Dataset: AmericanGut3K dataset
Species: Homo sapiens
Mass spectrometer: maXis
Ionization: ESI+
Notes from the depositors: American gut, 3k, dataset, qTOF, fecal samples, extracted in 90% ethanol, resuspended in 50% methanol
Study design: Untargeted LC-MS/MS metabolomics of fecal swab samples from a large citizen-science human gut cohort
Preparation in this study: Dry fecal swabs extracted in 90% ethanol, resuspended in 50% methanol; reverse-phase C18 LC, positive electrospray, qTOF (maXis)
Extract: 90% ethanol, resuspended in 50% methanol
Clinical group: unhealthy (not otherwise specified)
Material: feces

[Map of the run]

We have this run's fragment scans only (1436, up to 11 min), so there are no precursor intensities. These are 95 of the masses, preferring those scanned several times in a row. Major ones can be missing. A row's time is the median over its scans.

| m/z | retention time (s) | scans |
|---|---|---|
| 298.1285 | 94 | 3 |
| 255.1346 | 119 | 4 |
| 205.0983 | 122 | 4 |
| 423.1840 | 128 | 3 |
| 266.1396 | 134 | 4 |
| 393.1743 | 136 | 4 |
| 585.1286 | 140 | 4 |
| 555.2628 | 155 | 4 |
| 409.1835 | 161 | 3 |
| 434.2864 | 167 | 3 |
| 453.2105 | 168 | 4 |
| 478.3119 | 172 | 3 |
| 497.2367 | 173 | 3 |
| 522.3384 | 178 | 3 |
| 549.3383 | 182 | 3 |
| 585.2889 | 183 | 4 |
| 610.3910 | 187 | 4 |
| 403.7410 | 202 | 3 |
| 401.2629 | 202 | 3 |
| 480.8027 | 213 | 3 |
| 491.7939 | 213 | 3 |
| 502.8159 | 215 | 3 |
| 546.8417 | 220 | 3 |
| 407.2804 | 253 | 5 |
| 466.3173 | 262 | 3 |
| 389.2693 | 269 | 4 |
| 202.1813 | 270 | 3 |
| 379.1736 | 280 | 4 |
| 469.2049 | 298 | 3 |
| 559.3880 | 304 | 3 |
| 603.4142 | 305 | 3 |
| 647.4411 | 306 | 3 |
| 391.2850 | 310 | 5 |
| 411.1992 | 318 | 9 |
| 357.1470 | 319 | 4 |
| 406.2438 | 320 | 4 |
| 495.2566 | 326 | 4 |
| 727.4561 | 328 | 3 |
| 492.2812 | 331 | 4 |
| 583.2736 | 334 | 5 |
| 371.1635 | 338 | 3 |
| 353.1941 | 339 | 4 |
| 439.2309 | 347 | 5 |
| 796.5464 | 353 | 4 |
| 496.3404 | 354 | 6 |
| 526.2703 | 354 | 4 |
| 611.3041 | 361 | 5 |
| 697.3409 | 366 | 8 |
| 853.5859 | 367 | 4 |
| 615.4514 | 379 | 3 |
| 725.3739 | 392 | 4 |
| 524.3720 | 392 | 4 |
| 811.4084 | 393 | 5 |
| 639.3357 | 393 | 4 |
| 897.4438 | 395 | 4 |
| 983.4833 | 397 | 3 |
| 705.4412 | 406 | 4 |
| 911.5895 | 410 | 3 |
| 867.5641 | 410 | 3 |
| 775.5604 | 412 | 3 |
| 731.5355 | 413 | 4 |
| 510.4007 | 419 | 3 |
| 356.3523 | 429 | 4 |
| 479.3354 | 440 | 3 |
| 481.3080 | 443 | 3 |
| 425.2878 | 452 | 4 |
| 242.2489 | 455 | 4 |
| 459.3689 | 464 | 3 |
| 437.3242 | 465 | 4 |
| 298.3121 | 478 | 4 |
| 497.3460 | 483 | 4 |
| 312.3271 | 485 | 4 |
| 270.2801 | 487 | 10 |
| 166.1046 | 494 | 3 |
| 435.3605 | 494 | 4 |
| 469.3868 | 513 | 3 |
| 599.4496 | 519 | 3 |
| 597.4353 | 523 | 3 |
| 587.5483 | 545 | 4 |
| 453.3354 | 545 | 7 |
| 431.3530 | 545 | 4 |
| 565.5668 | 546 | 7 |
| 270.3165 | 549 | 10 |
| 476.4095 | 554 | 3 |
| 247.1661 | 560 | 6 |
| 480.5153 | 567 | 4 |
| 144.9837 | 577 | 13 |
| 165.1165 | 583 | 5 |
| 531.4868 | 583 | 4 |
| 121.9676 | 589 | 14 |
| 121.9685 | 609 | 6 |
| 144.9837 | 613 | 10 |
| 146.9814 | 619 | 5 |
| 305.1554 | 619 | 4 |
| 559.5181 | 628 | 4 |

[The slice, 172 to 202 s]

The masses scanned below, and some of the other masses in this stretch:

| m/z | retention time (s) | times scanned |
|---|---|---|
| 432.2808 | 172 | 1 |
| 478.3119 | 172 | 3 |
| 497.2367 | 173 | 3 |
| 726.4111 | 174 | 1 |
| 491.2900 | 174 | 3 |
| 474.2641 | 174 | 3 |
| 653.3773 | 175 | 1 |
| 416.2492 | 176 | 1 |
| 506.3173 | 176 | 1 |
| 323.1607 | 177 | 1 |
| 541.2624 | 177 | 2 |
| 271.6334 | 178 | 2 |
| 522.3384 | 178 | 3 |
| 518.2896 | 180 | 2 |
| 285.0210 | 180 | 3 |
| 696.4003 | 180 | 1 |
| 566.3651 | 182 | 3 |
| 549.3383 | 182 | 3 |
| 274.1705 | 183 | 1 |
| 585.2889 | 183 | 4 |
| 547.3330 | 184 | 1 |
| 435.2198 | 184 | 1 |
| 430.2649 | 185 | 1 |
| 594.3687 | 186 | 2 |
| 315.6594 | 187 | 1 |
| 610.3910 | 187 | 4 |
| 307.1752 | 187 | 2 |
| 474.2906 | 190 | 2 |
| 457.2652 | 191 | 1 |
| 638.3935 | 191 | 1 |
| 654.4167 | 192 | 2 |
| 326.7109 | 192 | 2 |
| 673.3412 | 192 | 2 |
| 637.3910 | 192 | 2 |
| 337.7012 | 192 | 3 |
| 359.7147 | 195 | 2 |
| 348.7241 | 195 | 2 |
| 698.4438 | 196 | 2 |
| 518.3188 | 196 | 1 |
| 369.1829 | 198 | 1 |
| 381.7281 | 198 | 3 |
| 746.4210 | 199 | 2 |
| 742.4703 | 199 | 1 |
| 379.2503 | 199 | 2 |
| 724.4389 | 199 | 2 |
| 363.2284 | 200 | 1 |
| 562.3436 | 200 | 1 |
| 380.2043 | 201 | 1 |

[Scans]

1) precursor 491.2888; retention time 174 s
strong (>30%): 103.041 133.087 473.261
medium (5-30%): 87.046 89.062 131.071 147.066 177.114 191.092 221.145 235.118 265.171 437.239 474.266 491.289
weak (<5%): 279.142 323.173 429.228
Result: Best ion formula, uncertain: C28H44O5P+. This spectrum alone may not be enough to confirm it. Some main peaks are unassigned, so the spectrum may be mixed.

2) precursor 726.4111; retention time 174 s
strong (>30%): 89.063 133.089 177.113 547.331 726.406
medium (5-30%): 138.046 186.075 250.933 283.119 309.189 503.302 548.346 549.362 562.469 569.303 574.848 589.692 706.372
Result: Best ion formula, uncertain: C30H64NO18+.

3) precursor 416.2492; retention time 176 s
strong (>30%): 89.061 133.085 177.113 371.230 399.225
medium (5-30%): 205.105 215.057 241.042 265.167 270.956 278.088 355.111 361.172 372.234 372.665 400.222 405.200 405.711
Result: Best ion formula, uncertain: C17H38NO10+. Another ion of the same compound would help confirm this.

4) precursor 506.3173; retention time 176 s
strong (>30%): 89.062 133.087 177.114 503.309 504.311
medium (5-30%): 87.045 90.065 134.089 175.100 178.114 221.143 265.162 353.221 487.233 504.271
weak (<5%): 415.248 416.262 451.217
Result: The ion is C21H48NO12+. This scan alone may not settle the call. Some main peaks are unassigned, so the spectrum may be mixed.

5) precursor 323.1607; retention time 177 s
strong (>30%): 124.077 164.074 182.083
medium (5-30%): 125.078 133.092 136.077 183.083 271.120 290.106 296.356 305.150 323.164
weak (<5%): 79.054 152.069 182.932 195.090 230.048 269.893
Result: Best ion formula, uncertain: C16H23N2O5+. This scan alone may not settle the call.

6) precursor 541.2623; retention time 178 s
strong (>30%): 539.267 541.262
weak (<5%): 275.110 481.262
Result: Best ion formula, uncertain: C22H46KO12+. This scan alone may not settle the call.

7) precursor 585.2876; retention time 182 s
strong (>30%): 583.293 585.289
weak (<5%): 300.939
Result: Best ion formula, uncertain: C24H50KO13+. This scan alone may not settle the call.

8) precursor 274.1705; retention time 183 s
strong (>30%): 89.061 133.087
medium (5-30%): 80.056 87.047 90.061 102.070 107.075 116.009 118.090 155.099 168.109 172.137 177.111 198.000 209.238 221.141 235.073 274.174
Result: Best ion formula, uncertain: C12H26NaO5+. What was isolated is the M+1 isotope of that ion.

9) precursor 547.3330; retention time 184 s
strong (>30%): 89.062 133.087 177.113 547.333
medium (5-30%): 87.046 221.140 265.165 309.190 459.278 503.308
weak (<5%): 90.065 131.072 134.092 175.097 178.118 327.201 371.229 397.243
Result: Best ion formula, uncertain: C24H51O13+. This scan alone may not settle the call.

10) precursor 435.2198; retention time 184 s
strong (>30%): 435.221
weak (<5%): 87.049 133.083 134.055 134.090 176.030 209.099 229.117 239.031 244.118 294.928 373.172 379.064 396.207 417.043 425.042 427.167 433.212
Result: Best ion formula, uncertain: C18H36NaO10+. Another ion of the same compound would help confirm this.

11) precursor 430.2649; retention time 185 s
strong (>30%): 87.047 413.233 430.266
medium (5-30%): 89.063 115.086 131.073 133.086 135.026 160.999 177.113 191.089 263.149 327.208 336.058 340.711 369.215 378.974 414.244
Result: Low-mass fragments fit 115.086 C5H11N2O+. No formula scored well. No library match.

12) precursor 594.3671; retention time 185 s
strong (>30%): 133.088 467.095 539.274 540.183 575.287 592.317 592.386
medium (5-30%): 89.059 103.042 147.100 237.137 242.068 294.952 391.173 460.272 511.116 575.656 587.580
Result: Best ion formula, uncertain: C25H56NO14+. This scan alone may not settle the call. Some main peaks are unassigned, so the spectrum may be mixed.

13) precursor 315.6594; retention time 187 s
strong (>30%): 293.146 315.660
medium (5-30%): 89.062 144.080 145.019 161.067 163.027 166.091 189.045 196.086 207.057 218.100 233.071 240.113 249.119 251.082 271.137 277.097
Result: No formula scored well. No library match.

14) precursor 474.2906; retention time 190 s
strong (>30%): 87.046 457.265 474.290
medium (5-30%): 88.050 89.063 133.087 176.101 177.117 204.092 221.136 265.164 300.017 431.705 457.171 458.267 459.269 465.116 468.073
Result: Best ion formula, uncertain: C20H44NO11+. This scan alone may not settle the call.

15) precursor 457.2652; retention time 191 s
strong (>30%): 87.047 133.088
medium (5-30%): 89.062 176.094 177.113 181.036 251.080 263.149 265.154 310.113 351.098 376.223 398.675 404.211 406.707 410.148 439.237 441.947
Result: Best ion formula, uncertain: C20H41O11+. This scan alone may not settle the call. Some main peaks are unassigned, so the spectrum may be mixed.

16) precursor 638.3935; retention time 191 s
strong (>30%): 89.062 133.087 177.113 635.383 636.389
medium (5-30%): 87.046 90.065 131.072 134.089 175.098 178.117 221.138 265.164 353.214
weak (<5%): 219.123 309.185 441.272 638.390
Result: Best ion formula, uncertain: C27H60NO15+. This scan alone may not settle the call. Some main peaks are unassigned, so the spectrum may be mixed.

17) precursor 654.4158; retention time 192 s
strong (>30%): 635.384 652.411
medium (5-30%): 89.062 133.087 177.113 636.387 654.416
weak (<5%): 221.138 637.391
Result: Tentatively HO-PEG14-OH, OCCOCCOCCOCCOCCOCCOCCOCCOCCOCCOCCOCCOCCOCCO (C28H58O15, [M+NH4]+). What was isolated is the M+2 isotope of that ion.

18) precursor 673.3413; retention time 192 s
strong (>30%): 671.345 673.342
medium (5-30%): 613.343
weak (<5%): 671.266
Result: Best ion formula, uncertain: C28H58KO15+. Another ion of the same compound would help confirm this. Some main peaks are unassigned, so the spectrum may be mixed.

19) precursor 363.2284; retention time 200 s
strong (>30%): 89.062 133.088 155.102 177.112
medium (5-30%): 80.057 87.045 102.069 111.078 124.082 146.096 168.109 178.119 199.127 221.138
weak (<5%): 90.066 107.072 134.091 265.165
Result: Low-mass fragments fit 146.096 C10H12N+, 87.045 C4H7O2+. No formula scored well. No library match.

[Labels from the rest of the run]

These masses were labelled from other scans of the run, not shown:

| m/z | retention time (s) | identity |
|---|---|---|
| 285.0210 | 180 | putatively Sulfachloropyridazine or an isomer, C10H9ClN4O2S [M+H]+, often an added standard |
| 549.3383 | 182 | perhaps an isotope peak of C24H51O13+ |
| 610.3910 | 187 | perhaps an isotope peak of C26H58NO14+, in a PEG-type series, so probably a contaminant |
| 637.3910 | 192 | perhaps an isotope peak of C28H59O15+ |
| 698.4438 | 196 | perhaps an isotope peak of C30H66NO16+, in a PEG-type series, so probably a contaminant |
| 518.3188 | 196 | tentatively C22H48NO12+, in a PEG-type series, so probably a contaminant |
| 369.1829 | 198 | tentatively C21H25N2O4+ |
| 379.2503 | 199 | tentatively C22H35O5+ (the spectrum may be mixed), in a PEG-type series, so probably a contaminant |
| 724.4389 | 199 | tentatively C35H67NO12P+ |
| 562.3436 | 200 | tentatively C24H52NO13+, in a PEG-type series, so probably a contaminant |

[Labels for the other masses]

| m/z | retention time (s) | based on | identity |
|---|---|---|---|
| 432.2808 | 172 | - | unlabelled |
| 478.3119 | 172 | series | probably an ethoxylated polymer, in a series with steps of C2H4O |
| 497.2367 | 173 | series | probably an ethoxylated polymer, in a series with steps of C2H4O |
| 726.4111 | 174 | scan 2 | tentatively C30H64NO18+ |
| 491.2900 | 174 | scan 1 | tentatively C28H44O5P+ (the spectrum may be mixed) |
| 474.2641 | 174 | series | probably an ethoxylated polymer, in a series with steps of C2H4O |
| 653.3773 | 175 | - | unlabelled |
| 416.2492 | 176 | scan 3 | tentatively C17H38NO10+ |
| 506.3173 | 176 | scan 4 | probably C21H48NO12+ (the spectrum may be mixed) |
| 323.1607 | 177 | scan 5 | tentatively C16H23N2O5+ |
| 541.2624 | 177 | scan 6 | tentatively C22H46KO12+, in a PEG-type series, so probably a contaminant |
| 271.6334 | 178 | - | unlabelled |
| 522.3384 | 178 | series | probably an ethoxylated polymer, in a series with steps of C2H4O |
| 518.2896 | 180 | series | probably an ethoxylated polymer, in a series with steps of C2H4O |
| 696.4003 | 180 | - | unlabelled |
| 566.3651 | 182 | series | probably an ethoxylated polymer, in a series with steps of C2H4O |
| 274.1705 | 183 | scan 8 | perhaps an isotope peak of C12H26NaO5+ |
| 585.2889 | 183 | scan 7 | tentatively C24H50KO13+, in a PEG-type series, so probably a contaminant |
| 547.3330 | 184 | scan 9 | tentatively C24H51O13+ |
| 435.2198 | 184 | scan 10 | tentatively C18H36NaO10+ |
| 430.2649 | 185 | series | probably an ethoxylated polymer, in a series with steps of C2H4O |
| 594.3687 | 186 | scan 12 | tentatively C25H56NO14+ (the spectrum may be mixed) |
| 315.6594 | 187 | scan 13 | unlabelled |
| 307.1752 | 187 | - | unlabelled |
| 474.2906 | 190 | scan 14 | tentatively C20H44NO11+, in a PEG-type series, so probably a contaminant |
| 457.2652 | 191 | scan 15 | tentatively C20H41O11+ (the spectrum may be mixed) |
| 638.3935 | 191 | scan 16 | tentatively C27H60NO15+ (the spectrum may be mixed) |
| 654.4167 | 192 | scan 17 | perhaps an isotope peak of C28H62NO15+, in a PEG-type series, so probably a contaminant |
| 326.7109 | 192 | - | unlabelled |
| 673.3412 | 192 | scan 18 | tentatively C28H58KO15+ (the spectrum may be mixed) |
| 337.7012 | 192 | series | probably an ethoxylated polymer, in a series with steps of C2H4O |
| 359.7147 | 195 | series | probably an ethoxylated polymer, in a series with steps of C2H4O |
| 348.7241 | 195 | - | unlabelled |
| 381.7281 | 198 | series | probably an ethoxylated polymer, in a series with steps of C2H4O |
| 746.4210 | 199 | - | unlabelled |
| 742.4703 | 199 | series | probably an ethoxylated polymer, in a series with steps of C2H4O |
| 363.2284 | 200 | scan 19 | unlabelled |
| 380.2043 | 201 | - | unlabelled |